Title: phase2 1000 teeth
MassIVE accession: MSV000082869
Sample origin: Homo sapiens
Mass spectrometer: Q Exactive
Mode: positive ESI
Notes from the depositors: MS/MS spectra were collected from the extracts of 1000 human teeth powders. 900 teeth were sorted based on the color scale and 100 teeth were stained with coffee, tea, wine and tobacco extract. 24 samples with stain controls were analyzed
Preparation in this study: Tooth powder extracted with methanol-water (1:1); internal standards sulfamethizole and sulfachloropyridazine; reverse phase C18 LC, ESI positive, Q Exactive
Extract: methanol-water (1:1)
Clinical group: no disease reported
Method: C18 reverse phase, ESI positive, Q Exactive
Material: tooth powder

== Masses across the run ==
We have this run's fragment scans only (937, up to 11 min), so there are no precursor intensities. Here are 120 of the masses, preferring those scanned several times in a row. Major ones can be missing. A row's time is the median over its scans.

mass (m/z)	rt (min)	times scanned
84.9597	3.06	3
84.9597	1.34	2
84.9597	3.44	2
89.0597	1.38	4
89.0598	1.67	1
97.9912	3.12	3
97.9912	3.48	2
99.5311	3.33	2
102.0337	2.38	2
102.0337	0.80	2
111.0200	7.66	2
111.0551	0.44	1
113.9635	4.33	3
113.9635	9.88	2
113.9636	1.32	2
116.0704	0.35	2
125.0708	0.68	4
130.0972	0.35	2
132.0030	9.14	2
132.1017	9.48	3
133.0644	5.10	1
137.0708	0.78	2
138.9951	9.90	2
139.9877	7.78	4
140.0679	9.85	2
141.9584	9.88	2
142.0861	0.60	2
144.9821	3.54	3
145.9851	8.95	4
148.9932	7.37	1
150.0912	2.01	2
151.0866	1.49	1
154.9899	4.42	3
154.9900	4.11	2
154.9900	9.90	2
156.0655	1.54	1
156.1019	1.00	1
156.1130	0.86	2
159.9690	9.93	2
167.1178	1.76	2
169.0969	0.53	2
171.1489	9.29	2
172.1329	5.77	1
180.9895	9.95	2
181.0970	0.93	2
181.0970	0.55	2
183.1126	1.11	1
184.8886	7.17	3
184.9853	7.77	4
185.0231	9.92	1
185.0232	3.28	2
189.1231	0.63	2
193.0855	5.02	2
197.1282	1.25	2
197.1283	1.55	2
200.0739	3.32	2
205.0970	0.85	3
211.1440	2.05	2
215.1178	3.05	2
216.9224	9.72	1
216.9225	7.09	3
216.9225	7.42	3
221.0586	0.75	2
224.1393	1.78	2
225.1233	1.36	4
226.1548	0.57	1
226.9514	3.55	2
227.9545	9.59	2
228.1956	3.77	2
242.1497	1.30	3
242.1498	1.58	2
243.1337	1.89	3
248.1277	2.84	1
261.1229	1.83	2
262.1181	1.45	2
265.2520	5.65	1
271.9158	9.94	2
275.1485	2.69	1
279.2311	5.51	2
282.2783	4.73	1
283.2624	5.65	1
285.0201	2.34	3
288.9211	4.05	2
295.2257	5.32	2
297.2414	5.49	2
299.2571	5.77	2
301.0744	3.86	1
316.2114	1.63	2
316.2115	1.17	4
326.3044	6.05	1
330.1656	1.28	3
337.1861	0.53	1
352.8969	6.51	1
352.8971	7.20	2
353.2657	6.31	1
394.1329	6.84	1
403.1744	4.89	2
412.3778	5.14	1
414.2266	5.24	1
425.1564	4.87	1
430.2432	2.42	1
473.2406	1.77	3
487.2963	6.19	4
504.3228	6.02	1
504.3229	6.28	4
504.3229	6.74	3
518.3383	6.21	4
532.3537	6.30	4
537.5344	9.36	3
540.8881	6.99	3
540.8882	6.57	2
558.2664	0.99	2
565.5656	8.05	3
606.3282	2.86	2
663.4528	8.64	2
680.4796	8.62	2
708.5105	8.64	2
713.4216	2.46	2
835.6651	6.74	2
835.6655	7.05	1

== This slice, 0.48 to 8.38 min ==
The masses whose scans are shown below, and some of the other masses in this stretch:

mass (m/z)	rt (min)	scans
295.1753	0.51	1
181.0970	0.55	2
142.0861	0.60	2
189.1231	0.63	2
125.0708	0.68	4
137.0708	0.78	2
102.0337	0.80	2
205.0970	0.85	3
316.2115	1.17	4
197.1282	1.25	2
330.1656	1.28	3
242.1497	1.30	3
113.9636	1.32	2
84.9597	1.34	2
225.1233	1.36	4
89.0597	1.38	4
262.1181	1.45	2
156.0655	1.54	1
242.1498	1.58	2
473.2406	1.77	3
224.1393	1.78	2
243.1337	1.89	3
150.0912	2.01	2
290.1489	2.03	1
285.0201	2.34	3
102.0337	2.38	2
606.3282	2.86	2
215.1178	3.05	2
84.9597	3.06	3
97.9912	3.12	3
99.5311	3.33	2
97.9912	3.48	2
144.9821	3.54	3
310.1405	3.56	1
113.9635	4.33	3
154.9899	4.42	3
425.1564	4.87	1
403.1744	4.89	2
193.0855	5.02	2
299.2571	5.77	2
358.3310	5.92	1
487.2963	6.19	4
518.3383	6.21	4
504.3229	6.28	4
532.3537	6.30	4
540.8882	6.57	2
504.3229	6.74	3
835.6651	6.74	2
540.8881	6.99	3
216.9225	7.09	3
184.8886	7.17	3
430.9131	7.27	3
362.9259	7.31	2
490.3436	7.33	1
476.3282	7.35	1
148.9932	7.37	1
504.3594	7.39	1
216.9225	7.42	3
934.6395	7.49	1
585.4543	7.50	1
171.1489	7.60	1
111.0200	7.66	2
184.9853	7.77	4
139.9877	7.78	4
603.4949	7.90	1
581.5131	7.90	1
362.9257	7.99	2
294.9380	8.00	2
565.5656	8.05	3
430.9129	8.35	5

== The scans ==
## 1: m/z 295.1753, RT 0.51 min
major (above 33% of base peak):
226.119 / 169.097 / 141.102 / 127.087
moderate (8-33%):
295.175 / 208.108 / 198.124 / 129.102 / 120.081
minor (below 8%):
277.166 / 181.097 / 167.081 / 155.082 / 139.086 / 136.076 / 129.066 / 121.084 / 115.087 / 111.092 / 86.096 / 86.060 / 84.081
Level 4: C14H22N4O3 | [M+H]+.
Annotated peaks: 295.175: C14H23N4O3+ precursor; 277.166: C14H21N4O2+ loss of H2O; 226.119: C10H16N3O3+ loss of C4H7N; 208.108: C10H14N3O2+ loss of C4H9NO; 198.124: C9H16N3O2+ loss of C5H7NO; 169.097: C8H13N2O2+ loss of C6H10N2O; 141.102: C7H13N2O+ loss of C7H10N2O2; 139.086: C7H11N2O+ loss of C7H12N2O2; 129.102: C6H13N2O+ loss of C8H10N2O2; 127.087: C6H11N2O+ loss of C8H12N2O2; 120.081: C8H10N+ loss of C6H13N3O3; 115.087: C5H11N2O+ loss of C9H12N2O2; 86.096: C5H12N+

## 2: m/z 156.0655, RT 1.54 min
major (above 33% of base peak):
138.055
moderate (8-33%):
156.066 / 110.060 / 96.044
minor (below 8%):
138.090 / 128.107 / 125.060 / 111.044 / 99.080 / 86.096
Likely formula C7H9NO3 ([M+H]+, ion C7H10NO3+).
Chance of each structure for C7H9NO3 [M+H]+: 3-(5-oxo-1,2-dihydropyrrol-4-yl)propanoic acid, O=C(O)CCC1=CCNC1=O (21%); 3-(5-methyl-1,3-oxazol-4-yl)propanoic acid, Cc1ocnc1CCC(=O)O (5%); none of these (74%)
Annotated peaks: 156.066: C7H10NO3+ precursor; 138.055: C7H8NO2+ loss of H2O; 110.060: C6H8NO+ loss of CH2O2; 96.044: C5H6NO+ loss of C2H4O2

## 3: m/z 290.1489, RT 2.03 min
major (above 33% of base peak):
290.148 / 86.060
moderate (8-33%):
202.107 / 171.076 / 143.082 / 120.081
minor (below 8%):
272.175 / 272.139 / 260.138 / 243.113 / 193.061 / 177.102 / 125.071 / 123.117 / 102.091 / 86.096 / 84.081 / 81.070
The ion is C15H20N3O3+.
Annotated peaks: 290.148: C15H20N3O3+ precursor; 243.113: C14H15N2O2+ loss of CH5NO; 177.102: C10H13N2O+ loss of C5H7NO2; 171.076: C7H11N2O3+ loss of C8H9N; 143.082: C6H11N2O2+ loss of C9H9NO; 123.117: C9H15+ loss of C6H5N3O3; 120.081: C8H10N+ loss of C7H10N2O3; 102.091: C5H12NO+ loss of C10H8N2O2; 86.096: C5H12N+; 86.060: C4H8NO+

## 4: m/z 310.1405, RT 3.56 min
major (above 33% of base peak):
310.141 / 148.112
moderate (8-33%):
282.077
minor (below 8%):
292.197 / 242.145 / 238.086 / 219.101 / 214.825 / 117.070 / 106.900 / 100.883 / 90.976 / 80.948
[M+H]+ of C17H18F3NO: Fluoxetine, CNCCC(Oc1ccc(C(F)(F)F)cc1)c1ccccc1, or an isomer much like it.
Chance of each structure for C17H18F3NO [M+H]+: Fluoxetine, CNCCC(Oc1ccc(C(F)(F)F)cc1)c1ccccc1 (39%); CNCCC(Oc1cccc(C(F)(F)F)c1)c1ccccc1 (7%); none of these (54%)
Annotated peaks: 310.141: C17H19F3NO+ precursor; 117.070: C9H9+ loss of C8H10F3NO

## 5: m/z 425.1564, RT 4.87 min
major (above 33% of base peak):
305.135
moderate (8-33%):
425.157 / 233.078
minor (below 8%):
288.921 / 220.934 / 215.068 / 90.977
Likely formula C22H26O7 ([M+Na]+, ion C22H26NaO7+).
Annotated peaks: 425.157: C22H26NaO7+ precursor; 305.135: C15H22NaO5+ loss of C7H4O2; 233.078: C11H14NaO4+ loss of C11H12O3

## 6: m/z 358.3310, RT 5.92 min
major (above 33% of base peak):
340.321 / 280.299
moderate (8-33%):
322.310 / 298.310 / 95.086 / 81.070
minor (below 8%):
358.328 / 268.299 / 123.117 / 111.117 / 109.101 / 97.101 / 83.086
Lipid Cer 21:0;O2 (C21H43NO3, [M+H]+); chains and positions are not fixed.
Annotated peaks: 358.328: C21H44NO3+ precursor; 340.321: C21H42NO2+ loss of H2O; 322.310: C21H40NO+ loss of 2 H2O; 298.310: C19H40NO+ loss of C2H4O2; 280.299: C19H38N+ loss of C2H6O3; 109.101: C8H13+; 97.101: C7H13+; 95.086: C7H11+; 83.086: C6H11+; 81.070: C6H9+

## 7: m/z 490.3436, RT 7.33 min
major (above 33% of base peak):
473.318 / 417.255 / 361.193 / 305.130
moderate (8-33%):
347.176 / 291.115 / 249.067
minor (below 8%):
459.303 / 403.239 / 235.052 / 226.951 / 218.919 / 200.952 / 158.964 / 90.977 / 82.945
Ion formula probably C29H49NO3P+. Class: Benzene and substituted derivatives.
Annotated peaks: 473.318: C29H46O3P+ loss of NH3; 459.303: C28H44O3P+ loss of CH5N; 417.255: C25H38O3P+ loss of C4H11N; 403.239: C24H36O3P+ loss of C5H13N; 361.193: C21H30O3P+ loss of C8H19N; 347.176: C20H28O3P+ loss of C9H21N; 305.130: C17H22O3P+ loss of C12H27N; 291.115: C16H20O3P+ loss of C13H29N; 249.067: C13H14O3P+; 235.052: C12H12O3P+

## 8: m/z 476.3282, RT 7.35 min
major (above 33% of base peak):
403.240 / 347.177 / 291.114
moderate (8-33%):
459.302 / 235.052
Tentatively bis(2,4-ditert-butylphenyl) hydrogen phosphite, CC(C)(C)c1ccc(OP(O)Oc2ccc(C(C)(C)C)cc2C(C)(C)C)c(C(C)(C)C)c1 (C28H43O3P, [M+NH4]+). Class: Benzene and substituted derivatives.
Chance of each structure for C28H43O3P [M+NH4]+: bis(2,4-ditert-butylphenyl) hydrogen phosphite, CC(C)(C)c1ccc(OP(O)Oc2ccc(C(C)(C)C)cc2C(C)(C)C)c(C(C)(C)C)c1 (57%); none of these (43%)
Annotated peaks: 459.302: C28H44O3P+ loss of NH3; 403.240: C24H36O3P+ loss of C4H11N; 347.177: C20H28O3P+ loss of C8H19N; 291.114: C16H20O3P+ loss of C12H27N; 235.052: C12H12O3P+

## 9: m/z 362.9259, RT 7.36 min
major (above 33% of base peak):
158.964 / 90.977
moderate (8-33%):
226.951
Reads as salt cluster ion.

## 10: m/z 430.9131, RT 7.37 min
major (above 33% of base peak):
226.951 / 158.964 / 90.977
Reads as salt cluster ion.

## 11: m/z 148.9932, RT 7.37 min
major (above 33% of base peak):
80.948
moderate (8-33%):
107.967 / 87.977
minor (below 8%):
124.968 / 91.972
Reads as inorganic or metal-containing ion.

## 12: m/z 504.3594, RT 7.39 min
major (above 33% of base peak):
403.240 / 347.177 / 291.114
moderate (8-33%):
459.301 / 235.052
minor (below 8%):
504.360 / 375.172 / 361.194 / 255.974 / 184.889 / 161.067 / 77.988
Tentatively bis(2,4-ditert-butylphenyl) ethyl phosphite, CCOP(Oc1ccc(C(C)(C)C)cc1C(C)(C)C)Oc1ccc(C(C)(C)C)cc1C(C)(C)C (C30H47O3P, [M+NH4]+).
Chance of each structure for C30H47O3P [M+NH4]+: bis(2,4-ditert-butylphenyl) ethyl phosphite, CCOP(Oc1ccc(C(C)(C)C)cc1C(C)(C)C)Oc1ccc(C(C)(C)C)cc1C(C)(C)C (63%); none of these (37%)
Annotated peaks: 504.360: C30H51NO3P+ precursor; 459.301: C28H44O3P+ loss of C2H7N; 403.240: C24H36O3P+ loss of C6H15N; 361.194: C21H30O3P+ loss of C9H21N; 347.177: C20H28O3P+ loss of C10H23N; 291.114: C16H20O3P+; 235.052: C12H12O3P+

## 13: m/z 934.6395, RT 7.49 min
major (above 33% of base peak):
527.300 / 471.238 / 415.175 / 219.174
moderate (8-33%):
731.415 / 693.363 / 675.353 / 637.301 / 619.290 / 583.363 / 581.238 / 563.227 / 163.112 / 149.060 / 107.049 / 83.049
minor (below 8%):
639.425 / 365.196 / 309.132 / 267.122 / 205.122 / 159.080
Likely CC(C)(C)c1cc(CCC(=O)OCC(CO)(COC(=O)CCc2cc(C(C)(C)C)c(O)c(C(C)(C)C)c2)COC(=O)CCc2cc(C(C)(C)C)c(O)c(C(C)(C)C)c2)cc(C(C)(C)C)c1O (C56H84O10, [M+NH4]+).
Chance of each structure for C56H84O10 [M+NH4]+: CC(C)(C)c1cc(CCC(=O)OCC(CO)(COC(=O)CCc2cc(C(C)(C)C)c(O)c(C(C)(C)C)c2)COC(=O)CCc2cc(C(C)(C)C)c(O)c(C(C)(C)C)c2)cc(C(C)(C)C)c1O (75%); none of these (25%)
Annotated peaks: 693.363: C40H53O10+; 639.425: C39H59O7+; 637.301: C36H45O10+; 583.363: C35H51O7+; 581.238: C32H37O10+; 527.300: C31H43O7+; 471.238: C27H35O7+; 415.175: C23H27O7+; 267.122: C14H19O5+; 219.174: C15H23O+ from *Cc1cc(C(C)(C)C)c(O)c(C(C)(C)C)c1; 205.122: C13H17O2+; 163.112: C11H15O+; 149.060: C9H9O2+; 107.049: C7H7O+ hydroxybenzyl; 83.049: C5H7O+

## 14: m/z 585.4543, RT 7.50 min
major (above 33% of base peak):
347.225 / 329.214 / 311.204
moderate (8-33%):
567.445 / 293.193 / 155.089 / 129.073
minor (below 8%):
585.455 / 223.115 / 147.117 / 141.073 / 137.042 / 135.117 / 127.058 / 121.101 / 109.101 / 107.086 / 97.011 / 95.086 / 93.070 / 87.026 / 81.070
Precursor loses H2O to 567.445. Formula candidates: C34H65O5S+, score 0.90. The first would be C34H64O5S as [M+H]+. If C34H65O5S+: fragment formulas: 567.445 C34H63O4S+, 347.225 C18H35O4S+, 329.214 C18H33O3S+, 311.204 C18H31O2S+, 293.193 C18H29OS+, 155.089 C9H15S+, 129.073 C7H13S+, 127.058 C7H11S+, 107.086 C8H11+, 95.086 C7H11+, 87.026 C4H7S+, 81.070 C6H9+. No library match.

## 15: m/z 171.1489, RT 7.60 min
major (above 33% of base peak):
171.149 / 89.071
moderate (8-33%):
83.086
Likely formula C9H18N2O ([M+H]+, ion C9H19N2O+).
Chance of each structure for C9H18N2O [M+H]+: 2-amino-N-cyclohexylpropanamide, CC(N)C(=O)NC1CCCCC1 (8%); 2-(methylamino)-N-(1-methylcyclopentyl)acetamide, CNCC(=O)NC1(C)CCCC1 (4%); 1-Cyclohexyl-3-ethylurea, CCNC(=O)NC1CCCCC1 (4%); none of these (84%)
Annotated peaks: 171.149: C9H19N2O+ precursor; 89.071: C3H9N2O+ loss of C6H10; 83.086: C6H11+ loss of C3H8N2O

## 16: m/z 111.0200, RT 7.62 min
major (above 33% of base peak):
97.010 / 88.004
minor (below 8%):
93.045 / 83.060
Ion formula probably C2H8O3P+. This scan alone may not settle the call.

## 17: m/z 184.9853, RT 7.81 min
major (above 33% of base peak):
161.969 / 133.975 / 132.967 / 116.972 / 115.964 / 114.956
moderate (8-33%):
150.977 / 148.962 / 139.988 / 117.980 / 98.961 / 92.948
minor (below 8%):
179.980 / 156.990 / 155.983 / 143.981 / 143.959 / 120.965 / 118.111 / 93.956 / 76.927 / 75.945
Reads as inorganic or metal-containing ion.

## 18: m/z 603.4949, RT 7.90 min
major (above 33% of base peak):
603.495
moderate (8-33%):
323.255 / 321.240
Ion formula probably C36H68NaO5+. This scan alone may not settle the call.
Annotated peaks: 603.495: C36H68NaO5+ precursor; 323.255: C18H36NaO3+; 321.240: C18H34NaO3+

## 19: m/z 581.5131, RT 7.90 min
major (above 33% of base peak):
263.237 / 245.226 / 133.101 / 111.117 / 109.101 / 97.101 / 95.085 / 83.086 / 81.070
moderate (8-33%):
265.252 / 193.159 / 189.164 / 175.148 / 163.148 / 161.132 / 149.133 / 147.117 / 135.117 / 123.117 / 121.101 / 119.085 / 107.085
Ion formula probably C36H69O5+.
Annotated peaks: 265.252: C18H33O+; 263.237: C18H31O+; 245.226: C18H29+; 193.159: C13H21O+; 189.164: C14H21+; 175.148: C13H19+; 163.148: C12H19+; 161.132: C12H17+; 149.133: C11H17+; 147.117: C11H15+; 135.117: C10H15+; 133.101: C10H13+; 123.117: C9H15+; 121.101: C9H13+; 119.085: C9H11+; 111.117: C8H15+; 109.101: C8H13+; 107.085: C8H11+; 97.101: C7H13+; 95.085: C7H11+; 83.086: C6H11+; 81.070: C6H9+

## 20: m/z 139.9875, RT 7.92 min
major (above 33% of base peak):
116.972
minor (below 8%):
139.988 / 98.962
Reads as inorganic or metal-containing ion. This scan alone may not settle the call.

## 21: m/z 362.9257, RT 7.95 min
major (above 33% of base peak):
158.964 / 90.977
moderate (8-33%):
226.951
Reads as salt cluster ion.

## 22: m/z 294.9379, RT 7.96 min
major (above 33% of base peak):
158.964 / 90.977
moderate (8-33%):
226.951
Reads as salt cluster ion.

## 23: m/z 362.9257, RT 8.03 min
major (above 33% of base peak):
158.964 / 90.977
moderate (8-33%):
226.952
Reads as salt cluster ion.

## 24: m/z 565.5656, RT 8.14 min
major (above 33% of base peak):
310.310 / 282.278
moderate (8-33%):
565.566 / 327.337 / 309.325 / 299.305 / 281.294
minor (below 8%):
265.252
[M+H]+ of C36H72N2O2; probably N-[2-(hexadecanoylamino)ethyl]octadecanamide, CCCCCCCCCCCCCCCCCC(=O)NCCNC(=O)CCCCCCCCCCCCCCC or a near isomer. Class: Fatty Acyls.
Annotated peaks: 565.566: C36H73N2O2+ precursor; 327.337: C20H43N2O+; 310.310: C20H40NO+; 309.325: C20H41N2+; 299.305: C18H39N2O+; 282.278: C18H36NO+; 281.294: C18H37N2+

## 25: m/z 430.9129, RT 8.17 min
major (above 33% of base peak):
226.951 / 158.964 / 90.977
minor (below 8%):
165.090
Reads as salt cluster ion.

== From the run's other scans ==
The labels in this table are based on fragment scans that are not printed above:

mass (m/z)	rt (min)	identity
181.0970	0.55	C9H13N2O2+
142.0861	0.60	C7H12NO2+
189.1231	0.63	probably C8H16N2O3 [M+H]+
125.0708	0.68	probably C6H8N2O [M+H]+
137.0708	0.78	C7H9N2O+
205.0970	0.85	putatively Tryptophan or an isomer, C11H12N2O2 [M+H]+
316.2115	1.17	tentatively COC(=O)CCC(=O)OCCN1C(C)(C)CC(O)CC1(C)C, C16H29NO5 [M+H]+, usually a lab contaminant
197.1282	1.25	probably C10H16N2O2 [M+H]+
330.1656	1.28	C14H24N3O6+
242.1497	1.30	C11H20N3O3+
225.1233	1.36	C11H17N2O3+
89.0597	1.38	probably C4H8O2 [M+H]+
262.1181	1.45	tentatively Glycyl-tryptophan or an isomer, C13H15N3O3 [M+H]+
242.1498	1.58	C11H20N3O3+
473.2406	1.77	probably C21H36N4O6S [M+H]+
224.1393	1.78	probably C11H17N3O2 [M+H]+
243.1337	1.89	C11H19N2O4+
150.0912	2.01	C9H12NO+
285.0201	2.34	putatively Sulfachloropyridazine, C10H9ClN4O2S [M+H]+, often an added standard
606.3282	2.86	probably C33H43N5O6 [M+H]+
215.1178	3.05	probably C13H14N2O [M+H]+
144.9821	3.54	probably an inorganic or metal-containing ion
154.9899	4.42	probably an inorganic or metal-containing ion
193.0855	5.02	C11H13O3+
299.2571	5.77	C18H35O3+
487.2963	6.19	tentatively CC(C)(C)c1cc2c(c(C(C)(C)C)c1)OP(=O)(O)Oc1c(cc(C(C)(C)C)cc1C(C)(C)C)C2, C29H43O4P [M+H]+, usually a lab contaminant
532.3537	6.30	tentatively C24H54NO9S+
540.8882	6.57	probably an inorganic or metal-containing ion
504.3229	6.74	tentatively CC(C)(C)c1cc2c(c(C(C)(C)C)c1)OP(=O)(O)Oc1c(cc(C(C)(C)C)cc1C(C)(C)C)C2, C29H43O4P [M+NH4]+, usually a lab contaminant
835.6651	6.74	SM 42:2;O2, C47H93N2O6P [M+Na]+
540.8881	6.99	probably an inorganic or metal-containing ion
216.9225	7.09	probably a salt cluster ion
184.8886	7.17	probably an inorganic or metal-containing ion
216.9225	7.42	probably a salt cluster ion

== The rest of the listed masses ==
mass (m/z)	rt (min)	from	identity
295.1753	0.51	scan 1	probably C14H22N4O3 [M+H]+
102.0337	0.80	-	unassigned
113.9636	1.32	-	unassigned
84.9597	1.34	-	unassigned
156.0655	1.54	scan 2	probably C7H9NO3 [M+H]+
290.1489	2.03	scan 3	C15H20N3O3+
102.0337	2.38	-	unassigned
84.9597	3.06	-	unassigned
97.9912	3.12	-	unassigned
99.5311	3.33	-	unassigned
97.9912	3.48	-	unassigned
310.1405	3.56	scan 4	Fluoxetine or an isomer, C17H18F3NO [M+H]+
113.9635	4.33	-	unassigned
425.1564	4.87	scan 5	probably C22H26O7 [M+Na]+
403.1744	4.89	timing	probably [M+H]+ of the molecule that gives 425.1564 (C22H26O7)
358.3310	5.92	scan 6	Cer 21:0;O2, C21H43NO3 [M+H]+
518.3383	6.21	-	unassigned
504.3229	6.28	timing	probably [M+NH4]+ of the molecule that gives 487.2963 (C29H43O4P), usually a lab contaminant
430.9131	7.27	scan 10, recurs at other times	probably a salt cluster ion (perhaps background, or a peak's tail)
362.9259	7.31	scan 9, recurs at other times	probably a salt cluster ion (perhaps background, or a peak's tail)
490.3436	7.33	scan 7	tentatively C29H49NO3P+
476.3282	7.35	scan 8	tentatively bis(2,4-ditert-butylphenyl) hydrogen phosphite, C28H43O3P [M+NH4]+, usually a lab contaminant
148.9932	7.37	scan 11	probably an inorganic or metal-containing ion
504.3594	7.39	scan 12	tentatively bis(2,4-ditert-butylphenyl) ethyl phosphite, C30H47O3P [M+NH4]+, usually a lab contaminant
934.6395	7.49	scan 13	likely CC(C)(C)c1cc(CCC(=O)OCC(CO)(COC(=O)CCc2cc(C(C)(C)C)c(O)c(C(C)(C)C)c2)COC(=O)CCc2cc(C(C)(C)C)c(O)c(C(C)(C)C)c2)cc(C(C)(C)C)c1O, C56H84O10 [M+NH4]+, usually a lab contaminant
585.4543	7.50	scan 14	unassigned
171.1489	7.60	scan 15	probably C9H18N2O [M+H]+
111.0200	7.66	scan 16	tentatively C2H8O3P+
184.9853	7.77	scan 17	probably an inorganic or metal-containing ion
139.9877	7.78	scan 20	probably an inorganic or metal-containing ion
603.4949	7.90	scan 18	tentatively C36H68NaO5+
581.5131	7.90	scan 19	tentatively C36H69O5+
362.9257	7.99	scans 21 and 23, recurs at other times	probably a salt cluster ion (perhaps background, or a peak's tail)
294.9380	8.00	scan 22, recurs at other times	probably a salt cluster ion (perhaps background, or a peak's tail)
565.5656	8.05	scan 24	likely N-[2-(hexadecanoylamino)ethyl]octadecanamide or an isomer, C36H72N2O2 [M+H]+, usually a lab contaminant
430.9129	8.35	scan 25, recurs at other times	probably a salt cluster ion (perhaps background, or a peak's tail)

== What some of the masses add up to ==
- At 4.87 min, 2 masses probably come from one molecule, C22H26O7: 425.1564 [M+Na]+ and 403.1744 [M+H]+.
- At 6.19 min, 2 masses probably come from one molecule, tentatively CC(C)(C)c1cc2c(c(C(C)(C)C)c1)OP(=O)(O)Oc1c(cc(C(C)(C)C)cc1C(C)(C)C)C2 (C29H43O4P), usually a lab contaminant: 487.2963 [M+H]+ and 504.3229 [M+NH4]+.